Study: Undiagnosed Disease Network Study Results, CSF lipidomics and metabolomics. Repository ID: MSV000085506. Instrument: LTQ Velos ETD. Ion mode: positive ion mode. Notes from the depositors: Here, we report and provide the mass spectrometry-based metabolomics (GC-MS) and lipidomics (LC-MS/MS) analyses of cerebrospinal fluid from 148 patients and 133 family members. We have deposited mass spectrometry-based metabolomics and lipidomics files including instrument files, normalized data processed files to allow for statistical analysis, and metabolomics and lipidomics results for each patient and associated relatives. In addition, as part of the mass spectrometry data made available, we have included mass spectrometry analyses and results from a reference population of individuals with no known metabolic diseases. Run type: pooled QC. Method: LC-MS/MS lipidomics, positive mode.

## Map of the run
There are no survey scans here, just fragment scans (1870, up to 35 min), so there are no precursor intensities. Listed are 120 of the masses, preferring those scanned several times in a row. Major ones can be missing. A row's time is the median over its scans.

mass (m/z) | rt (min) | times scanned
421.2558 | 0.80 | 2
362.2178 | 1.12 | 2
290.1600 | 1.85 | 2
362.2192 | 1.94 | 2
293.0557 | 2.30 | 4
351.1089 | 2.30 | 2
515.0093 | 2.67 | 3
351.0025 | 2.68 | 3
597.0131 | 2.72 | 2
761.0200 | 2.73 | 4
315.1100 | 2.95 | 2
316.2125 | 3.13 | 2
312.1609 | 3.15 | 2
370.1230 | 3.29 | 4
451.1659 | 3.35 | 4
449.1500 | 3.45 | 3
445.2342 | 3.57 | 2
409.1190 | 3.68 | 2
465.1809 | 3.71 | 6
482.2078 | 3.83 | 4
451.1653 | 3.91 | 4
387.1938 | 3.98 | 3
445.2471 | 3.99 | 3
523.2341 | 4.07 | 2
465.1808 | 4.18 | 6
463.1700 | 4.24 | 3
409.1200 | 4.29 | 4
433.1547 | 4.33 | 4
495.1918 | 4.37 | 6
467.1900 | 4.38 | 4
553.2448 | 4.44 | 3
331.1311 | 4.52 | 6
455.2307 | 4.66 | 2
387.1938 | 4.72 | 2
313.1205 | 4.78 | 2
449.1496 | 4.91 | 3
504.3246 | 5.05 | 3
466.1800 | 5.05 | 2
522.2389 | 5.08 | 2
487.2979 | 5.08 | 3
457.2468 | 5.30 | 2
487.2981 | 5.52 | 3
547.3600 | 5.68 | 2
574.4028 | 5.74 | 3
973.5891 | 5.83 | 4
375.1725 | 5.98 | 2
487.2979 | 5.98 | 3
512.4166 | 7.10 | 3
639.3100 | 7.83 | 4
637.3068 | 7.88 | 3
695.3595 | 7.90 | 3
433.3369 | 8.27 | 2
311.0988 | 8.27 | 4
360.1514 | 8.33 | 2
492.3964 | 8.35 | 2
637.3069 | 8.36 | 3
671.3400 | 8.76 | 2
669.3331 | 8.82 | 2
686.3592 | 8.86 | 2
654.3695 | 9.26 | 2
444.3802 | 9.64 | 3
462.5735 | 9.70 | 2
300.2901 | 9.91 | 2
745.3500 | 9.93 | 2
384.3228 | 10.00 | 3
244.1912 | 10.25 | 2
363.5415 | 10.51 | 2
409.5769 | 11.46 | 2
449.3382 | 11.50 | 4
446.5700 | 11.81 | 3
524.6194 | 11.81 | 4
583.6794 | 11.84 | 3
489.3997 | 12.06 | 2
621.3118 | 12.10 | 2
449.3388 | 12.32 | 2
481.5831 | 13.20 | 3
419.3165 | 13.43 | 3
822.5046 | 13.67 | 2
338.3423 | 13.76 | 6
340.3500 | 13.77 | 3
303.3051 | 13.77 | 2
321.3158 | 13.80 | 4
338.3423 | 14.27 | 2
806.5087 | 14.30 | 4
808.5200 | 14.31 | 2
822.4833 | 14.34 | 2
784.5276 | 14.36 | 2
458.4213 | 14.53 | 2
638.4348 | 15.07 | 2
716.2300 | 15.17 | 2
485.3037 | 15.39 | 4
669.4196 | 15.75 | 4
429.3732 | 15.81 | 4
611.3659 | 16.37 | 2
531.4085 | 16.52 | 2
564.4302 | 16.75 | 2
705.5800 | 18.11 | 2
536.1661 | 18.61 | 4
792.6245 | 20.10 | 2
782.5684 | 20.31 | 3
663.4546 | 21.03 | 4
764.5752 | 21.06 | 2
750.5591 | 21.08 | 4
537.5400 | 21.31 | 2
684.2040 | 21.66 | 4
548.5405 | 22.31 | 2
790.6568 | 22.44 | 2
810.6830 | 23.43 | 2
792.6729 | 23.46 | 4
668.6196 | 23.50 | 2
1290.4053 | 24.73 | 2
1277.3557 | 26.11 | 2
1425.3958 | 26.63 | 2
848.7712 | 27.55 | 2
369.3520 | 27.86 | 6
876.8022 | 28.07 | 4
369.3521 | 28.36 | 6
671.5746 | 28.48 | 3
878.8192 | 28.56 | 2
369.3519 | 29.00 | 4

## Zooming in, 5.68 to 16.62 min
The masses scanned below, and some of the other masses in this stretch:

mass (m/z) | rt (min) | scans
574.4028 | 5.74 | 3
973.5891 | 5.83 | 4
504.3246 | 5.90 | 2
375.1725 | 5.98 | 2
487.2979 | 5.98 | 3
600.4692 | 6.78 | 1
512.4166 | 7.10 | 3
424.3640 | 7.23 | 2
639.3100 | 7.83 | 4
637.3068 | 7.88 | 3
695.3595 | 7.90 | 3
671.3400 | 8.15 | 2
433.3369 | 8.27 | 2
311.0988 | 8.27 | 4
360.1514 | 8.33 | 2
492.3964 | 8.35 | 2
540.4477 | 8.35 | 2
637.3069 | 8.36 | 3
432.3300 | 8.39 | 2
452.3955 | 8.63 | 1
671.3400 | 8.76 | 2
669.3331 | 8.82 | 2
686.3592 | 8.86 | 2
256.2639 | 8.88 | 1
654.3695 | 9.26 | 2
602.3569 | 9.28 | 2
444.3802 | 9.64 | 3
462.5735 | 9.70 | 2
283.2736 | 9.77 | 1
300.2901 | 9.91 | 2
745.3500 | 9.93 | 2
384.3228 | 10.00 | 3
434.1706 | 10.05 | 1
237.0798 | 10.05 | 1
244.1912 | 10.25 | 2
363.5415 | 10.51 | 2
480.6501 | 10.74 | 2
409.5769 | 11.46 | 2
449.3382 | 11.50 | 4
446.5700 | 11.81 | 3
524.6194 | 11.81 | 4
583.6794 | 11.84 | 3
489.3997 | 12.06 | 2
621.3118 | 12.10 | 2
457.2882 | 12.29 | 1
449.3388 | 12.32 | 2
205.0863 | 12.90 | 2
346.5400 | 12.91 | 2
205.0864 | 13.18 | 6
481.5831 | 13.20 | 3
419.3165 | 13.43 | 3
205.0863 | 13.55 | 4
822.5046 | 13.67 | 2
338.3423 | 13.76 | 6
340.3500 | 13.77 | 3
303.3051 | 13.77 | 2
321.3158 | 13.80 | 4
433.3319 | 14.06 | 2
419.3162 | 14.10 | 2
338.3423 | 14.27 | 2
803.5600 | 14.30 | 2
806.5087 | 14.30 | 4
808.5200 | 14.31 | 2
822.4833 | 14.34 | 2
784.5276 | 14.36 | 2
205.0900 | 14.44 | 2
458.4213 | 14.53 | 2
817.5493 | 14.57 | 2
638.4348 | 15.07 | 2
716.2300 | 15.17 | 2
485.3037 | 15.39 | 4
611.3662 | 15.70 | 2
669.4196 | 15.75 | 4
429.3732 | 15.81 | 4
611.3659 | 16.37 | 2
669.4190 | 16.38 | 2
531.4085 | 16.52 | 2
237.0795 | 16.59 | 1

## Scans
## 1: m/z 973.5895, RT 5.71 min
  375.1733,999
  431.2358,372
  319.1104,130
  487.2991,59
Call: Best ion formula, uncertain: C58H87O8P2+. Confidence 0.83.
Assigned peaks: 319.1104 C17H20O4P+

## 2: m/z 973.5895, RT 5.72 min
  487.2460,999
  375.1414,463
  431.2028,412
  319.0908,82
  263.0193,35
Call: Best ion formula, uncertain: C58H87O8P2+. This scan alone may not settle the call.

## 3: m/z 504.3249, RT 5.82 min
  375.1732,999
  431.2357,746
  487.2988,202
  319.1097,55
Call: Best ion formula, uncertain: C29H47NO4P+. Confidence 0.59.
Candidates for C29H43O4P [M+NH4]+, with the chance of each: CC(C)(C)c1cc2c(c(C(C)(C)C)c1)OP(=O)(O)Oc1c(cc(C(C)(C)C)cc1C(C)(C)C)C2 (47%); other (53%)
Assigned peaks: 319.1097 C17H20O4P+; 375.1732 C21H28O4P+; 431.2357 C25H36O4P+; 487.2988 C29H44O4P+

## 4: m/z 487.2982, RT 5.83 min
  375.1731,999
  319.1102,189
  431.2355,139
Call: [M+H]+ of C29H43O4P; best candidate, uncertain: CC(C)(C)c1cc2c(c(C(C)(C)C)c1)OP(=O)(O)Oc1c(cc(C(C)(C)C)cc1C(C)(C)C)C2. Confidence 0.54. Class: Organic phosphoric acids and derivatives.
Candidates for C29H43O4P [M+H]+, with the chance of each: CC(C)(C)c1cc2c(c(C(C)(C)C)c1)OP(=O)(O)Oc1c(cc(C(C)(C)C)cc1C(C)(C)C)C2 (54%); CC(C)(C)c1ccc2c(C(C)(C)C)c1Cc1c(C(C)(C)C)ccc(c1C(C)(C)C)OP(=O)(O)O2 (4%); COP1(=O)Oc2c(cc(C(C)(C)C)cc2C(C)(C)C)-c2cc(C(C)(C)C)cc(C(C)(C)C)c2O1 (4%); CC(C)(C)c1cc2c(c(C(C)(C)C)c1)Cc1c(cc(C(C)(C)C)cc1C(C)(C)C)OP(=O)(O)O2 (4%); other (34%)
Assigned peaks: 319.1102 C17H20O4P+; 375.1731 C21H28O4P+; 431.2355 C25H36O4P+

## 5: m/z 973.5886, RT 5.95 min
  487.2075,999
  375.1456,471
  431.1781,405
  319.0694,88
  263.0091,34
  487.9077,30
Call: Best ion formula, uncertain: C58H87O8P2+. This scan alone may not settle the call. Confidence 0.82.
Assigned peaks: 487.2075 C37H27O+

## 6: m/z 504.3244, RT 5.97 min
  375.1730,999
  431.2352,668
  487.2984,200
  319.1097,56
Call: Best ion formula, uncertain: C29H47NO4P+. Confidence 0.59.
Candidates for C29H43O4P [M+NH4]+, with the chance of each: CC(C)(C)c1cc2c(c(C(C)(C)C)c1)OP(=O)(O)Oc1c(cc(C(C)(C)C)cc1C(C)(C)C)C2 (47%); other (53%)
Assigned peaks: 319.1097 C17H20O4P+; 375.1730 C21H28O4P+; 431.2352 C25H36O4P+; 487.2984 C29H44O4P+

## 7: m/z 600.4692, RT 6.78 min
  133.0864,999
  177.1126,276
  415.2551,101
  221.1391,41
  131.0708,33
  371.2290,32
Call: [M+NH4]+ of C30H62O10; probably Polidocanol, CCCCCCCCCCCCOCCOCCOCCOCCOCCOCCOCCOCCOCCO or a near isomer. Confidence 0.89. Class: Organooxygen compounds.
Assigned peaks: 133.0864 C6H13O3+; 177.1126 C8H17O4+; 221.1391 C10H21O5+; 415.2551 C18H39O10+

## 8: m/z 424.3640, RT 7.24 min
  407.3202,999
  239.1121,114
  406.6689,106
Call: The ion is C22H50NO6+. This scan alone may not settle the call.

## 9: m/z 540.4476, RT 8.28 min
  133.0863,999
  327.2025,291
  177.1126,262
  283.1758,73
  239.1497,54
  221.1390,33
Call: Tentatively CCCCCCCCCCCCCCOCCOCCOCCOCCOCCOCCOCCO or a related isomer (C28H58O8, [M+NH4]+). Confidence 0.51. Class: Organooxygen compounds.
Assigned peaks: 239.1497 C10H23O6+; 283.1758 C12H27O7+; 327.2025 C14H31O8+

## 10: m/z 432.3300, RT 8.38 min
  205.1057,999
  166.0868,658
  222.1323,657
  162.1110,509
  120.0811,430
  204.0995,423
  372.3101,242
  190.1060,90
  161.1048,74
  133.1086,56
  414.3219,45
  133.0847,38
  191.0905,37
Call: Mass differences fit C2H4O2 to 372.3101. By mass alone: 120.0811 C8H10N+. No formula scored well. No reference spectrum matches.

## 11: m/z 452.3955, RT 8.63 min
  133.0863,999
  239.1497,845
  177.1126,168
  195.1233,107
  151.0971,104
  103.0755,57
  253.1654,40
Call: Tentatively CCCCCCCCCCCCCCOCCOCCOCCOCCOCCO or a related isomer (C24H50O6, [M+NH4]+). Confidence 0.56. Class: Organooxygen compounds.
Assigned peaks: 103.0755 C5H11O2+; 151.0971 C6H15O4+; 195.1233 C8H19O5+; 239.1497 C10H23O6+

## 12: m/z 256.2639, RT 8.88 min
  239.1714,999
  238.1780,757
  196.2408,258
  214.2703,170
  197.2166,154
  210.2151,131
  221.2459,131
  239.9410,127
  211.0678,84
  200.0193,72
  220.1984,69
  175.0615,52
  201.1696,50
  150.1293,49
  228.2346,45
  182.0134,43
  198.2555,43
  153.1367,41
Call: Best ion formula, uncertain: C16H34NO+.

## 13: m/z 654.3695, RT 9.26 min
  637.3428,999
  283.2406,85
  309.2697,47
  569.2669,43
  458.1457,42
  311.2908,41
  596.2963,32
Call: Mass differences fit NH3 to 637.3428. Formula candidates: C39H54NNaO4P+, score 0.97. If right, neutral C39H54NO4P, [M+Na]+. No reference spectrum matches.

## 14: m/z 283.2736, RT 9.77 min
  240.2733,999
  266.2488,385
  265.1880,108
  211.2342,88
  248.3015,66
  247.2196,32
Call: Best ion formula, uncertain: C17H35N2O+. This scan alone may not settle the call. Much of the strong signal is not assigned to this ion.

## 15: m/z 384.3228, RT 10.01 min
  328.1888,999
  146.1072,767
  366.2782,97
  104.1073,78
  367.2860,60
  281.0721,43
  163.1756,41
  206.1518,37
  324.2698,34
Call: The ion is C21H42N3O3+. This scan alone may not settle the call.

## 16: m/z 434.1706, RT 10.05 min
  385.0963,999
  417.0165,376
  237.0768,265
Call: Best ion formula, uncertain: C22H26F2N3O2S+. This scan alone may not settle the call. Much of the strong signal is not assigned to this ion.

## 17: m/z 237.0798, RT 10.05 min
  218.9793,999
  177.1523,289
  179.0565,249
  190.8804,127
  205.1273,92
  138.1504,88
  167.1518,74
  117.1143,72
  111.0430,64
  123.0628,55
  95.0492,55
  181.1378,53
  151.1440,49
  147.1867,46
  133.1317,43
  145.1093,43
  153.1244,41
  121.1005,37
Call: By mass alone: 95.0492 C6H7O+. No formula scored well. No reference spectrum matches.

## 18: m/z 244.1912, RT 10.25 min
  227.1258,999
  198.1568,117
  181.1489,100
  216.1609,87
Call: The ion is C13H26NO3+. This scan alone may not settle the call. Much of the strong signal is not assigned to this ion.

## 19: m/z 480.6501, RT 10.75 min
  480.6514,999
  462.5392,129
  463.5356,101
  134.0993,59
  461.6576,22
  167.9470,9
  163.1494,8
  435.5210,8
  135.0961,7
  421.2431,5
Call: Likely inorganic or metal-containing ion. Confidence 0.65.

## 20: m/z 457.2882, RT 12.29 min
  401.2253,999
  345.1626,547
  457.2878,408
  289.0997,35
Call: Likely formula C28H41O3P ([M+H]+, ion C28H42O3P+). Confidence 0.71.
Candidates for C28H41O3P [M+H]+, with the chance of each: CC(C)(C)c1cc(C(C)(C)C)c2op(O)oc3c(C(C)(C)C)cc(C(C)(C)C)cc3c2c1 (27%); other (73%)
Assigned peaks: 345.1626 C20H26O3P+; 401.2253 C24H34O3P+; 457.2878 C28H42O3P+ (precursor)

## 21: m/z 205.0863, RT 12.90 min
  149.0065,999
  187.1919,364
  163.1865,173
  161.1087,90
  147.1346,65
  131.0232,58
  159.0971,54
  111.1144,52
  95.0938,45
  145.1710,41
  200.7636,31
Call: Best ion formula, uncertain: C12H13O3+. This scan alone may not settle the call. Much of the strong signal is not assigned to this ion.

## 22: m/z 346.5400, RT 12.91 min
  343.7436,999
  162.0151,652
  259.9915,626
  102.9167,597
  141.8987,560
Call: Likely inorganic or metal-containing ion. Confidence 0.65.

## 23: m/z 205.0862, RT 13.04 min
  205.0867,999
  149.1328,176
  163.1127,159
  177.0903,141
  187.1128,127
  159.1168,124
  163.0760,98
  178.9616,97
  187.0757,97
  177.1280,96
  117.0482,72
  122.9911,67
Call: Best ion formula, uncertain: C12H13O3+. This scan alone may not settle the call.

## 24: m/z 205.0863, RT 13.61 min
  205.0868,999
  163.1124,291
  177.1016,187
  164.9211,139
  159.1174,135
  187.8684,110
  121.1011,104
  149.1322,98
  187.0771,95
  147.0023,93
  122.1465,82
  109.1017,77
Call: Best ion formula, uncertain: C12H13O3+. This scan alone may not settle the call.

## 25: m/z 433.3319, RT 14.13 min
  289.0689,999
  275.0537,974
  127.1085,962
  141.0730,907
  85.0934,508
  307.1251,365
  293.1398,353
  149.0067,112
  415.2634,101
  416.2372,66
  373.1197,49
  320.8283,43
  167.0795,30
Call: Best ion formula, uncertain: C27H45O4+. This scan alone may not settle the call. Much of the strong signal is not assigned to this ion.

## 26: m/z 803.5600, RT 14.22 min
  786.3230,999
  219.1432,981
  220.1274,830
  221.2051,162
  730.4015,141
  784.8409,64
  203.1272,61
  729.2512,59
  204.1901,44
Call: Best ion formula, uncertain: C48H73N4O6+. The selected precursor is its M+2 isotope peak.

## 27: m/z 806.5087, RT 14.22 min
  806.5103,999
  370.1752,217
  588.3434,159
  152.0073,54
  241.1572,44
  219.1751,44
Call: Tentatively CC(C)Cc1cc(Cn2c(=O)n(Cc3cc(CC(C)C)c(O)c(C(C)(C)C)c3)c(=O)n(Cc3cc(CC(C)C)c(O)c(C(C)(C)C)c3)c2=O)cc(C(C)(C)C)c1O or a related isomer (C48H69N3O6, [M+Na]+). Confidence 0.51. Class: Benzene and substituted derivatives.
Assigned peaks: 152.0073 C3H3N3NaO3+; 219.1751 C15H23O+; 241.1572 C15H22NaO+; 806.5103 C48H69N3NaO6+ (precursor)

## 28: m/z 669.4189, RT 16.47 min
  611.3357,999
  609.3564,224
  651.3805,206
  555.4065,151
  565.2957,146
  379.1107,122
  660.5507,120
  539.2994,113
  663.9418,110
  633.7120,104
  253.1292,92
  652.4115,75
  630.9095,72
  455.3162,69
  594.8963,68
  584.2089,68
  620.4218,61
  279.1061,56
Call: No formula scored well. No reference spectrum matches.

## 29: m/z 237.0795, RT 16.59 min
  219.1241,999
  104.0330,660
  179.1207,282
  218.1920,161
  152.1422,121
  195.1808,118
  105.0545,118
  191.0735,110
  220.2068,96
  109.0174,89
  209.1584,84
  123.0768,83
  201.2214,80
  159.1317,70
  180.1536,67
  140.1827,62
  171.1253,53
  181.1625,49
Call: Mass differences fit CH2O2 to 191.0735. By mass alone: 105.0545 C4H9O3+. No formula scored well. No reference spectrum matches.

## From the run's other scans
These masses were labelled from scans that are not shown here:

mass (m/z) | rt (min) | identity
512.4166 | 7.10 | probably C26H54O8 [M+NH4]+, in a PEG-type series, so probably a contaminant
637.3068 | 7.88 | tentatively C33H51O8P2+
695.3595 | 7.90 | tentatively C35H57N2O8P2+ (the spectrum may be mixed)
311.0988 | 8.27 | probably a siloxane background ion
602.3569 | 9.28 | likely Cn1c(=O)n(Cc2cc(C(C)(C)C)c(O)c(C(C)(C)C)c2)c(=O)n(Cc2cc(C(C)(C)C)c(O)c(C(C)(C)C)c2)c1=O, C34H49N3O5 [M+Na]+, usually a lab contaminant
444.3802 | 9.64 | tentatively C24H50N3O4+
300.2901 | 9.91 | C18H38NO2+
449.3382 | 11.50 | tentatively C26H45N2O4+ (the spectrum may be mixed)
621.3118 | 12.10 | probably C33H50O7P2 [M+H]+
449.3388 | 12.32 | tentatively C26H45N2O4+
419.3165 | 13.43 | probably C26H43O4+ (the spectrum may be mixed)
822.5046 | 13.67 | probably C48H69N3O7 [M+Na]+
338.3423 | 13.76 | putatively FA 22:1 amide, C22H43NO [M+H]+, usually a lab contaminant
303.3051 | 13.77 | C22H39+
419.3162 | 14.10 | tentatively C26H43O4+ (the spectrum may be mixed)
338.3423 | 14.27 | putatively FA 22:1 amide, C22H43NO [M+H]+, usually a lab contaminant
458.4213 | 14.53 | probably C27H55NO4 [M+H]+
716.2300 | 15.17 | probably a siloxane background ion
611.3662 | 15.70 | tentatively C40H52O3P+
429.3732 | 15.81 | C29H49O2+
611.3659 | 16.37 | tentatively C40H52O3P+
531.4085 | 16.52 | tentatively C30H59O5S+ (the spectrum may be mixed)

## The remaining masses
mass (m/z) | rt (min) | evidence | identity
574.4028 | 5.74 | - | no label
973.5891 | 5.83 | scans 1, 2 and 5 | tentatively C58H87O8P2+
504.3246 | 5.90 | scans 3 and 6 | tentatively C29H47NO4P+
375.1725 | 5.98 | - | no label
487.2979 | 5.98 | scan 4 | tentatively CC(C)(C)c1cc2c(c(C(C)(C)C)c1)OP(=O)(O)Oc1c(cc(C(C)(C)C)cc1C(C)(C)C)C2, C29H43O4P [M+H]+, usually a lab contaminant
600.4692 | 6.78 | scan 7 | likely Polidocanol or an isomer, C30H62O10 [M+NH4]+, usually a lab contaminant
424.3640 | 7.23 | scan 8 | probably C22H50NO6+, in a PEG-type series, so probably a contaminant
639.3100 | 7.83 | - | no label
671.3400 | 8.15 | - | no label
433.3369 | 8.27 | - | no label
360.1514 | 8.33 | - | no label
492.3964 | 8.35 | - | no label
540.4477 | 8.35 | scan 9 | tentatively CCCCCCCCCCCCCCOCCOCCOCCOCCOCCOCCOCCO or an isomer, C28H58O8 [M+NH4]+, usually a lab contaminant
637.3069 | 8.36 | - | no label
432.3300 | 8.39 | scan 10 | no label
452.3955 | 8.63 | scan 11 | tentatively CCCCCCCCCCCCCCOCCOCCOCCOCCOCCO or an isomer, C24H50O6 [M+NH4]+, usually a lab contaminant
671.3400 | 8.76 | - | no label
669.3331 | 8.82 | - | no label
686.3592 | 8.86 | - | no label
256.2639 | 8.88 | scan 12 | tentatively C16H34NO+
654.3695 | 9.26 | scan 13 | no label
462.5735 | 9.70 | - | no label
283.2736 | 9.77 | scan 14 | tentatively C17H35N2O+ (the spectrum may be mixed)
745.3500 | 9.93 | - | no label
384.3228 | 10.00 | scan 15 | probably C21H42N3O3+
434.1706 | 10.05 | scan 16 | tentatively C22H26F2N3O2S+ (the spectrum may be mixed)
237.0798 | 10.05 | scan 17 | no label
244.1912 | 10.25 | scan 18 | probably C13H26NO3+ (the spectrum may be mixed)
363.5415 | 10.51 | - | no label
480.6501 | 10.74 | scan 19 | probably an inorganic or metal-containing ion
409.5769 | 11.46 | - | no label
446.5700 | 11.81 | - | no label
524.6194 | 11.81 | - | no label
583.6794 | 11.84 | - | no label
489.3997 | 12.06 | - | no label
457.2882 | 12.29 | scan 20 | probably C28H41O3P [M+H]+
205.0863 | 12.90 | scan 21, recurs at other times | tentatively C12H13O3+ (the spectrum may be mixed) (perhaps background, or a peak's tail)
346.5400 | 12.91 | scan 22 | probably an inorganic or metal-containing ion
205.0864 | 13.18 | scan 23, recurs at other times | tentatively C12H13O3+ (perhaps background, or a peak's tail)
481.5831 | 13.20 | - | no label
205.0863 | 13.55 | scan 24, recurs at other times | tentatively C12H13O3+ (perhaps background, or a peak's tail)
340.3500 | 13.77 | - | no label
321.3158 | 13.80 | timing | probably [M+H-NH3]+ of the molecule that gives 338.3423 (putatively FA 22:1 amide), usually a lab contaminant
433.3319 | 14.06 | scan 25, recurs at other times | tentatively C27H45O4+ (the spectrum may be mixed) (perhaps background, or a peak's tail)
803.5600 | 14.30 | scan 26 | perhaps an isotope peak of C48H73N4O6+
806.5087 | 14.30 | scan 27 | tentatively CC(C)Cc1cc(Cn2c(=O)n(Cc3cc(CC(C)C)c(O)c(C(C)(C)C)c3)c(=O)n(Cc3cc(CC(C)C)c(O)c(C(C)(C)C)c3)c2=O)cc(C(C)(C)C)c1O or an isomer, C48H69N3O6 [M+Na]+, usually a lab contaminant
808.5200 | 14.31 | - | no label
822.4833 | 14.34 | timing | probably [M+K]+ of the molecule that gives 806.5087 (C48H69N3O6), usually a lab contaminant
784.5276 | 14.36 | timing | probably [M+H]+ of the molecule that gives 806.5087 (C48H69N3O6), usually a lab contaminant
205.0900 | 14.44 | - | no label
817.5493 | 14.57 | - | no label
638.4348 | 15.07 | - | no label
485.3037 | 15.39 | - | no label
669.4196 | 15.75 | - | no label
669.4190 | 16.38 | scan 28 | no label
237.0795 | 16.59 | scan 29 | no label

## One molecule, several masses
- At 13.76 min, 2 masses probably come from one molecule, putatively FA 22:1 amide (C22H43NO), usually a lab contaminant: 338.3423 [M+H]+ and 321.3158 [M+H-NH3]+.
- At 14.30 min, 3 masses probably come from one molecule, tentatively CC(C)Cc1cc(Cn2c(=O)n(Cc3cc(CC(C)C)c(O)c(C(C)(C)C)c3)c(=O)n(Cc3cc(CC(C)C)c(O)c(C(C)(C)C)c3)c2=O)cc(C(C)(C)C)c1O or an isomer (C48H69N3O6), usually a lab contaminant: 806.5087 [M+Na]+, 784.5276 [M+H]+ and 822.4833 [M+K]+.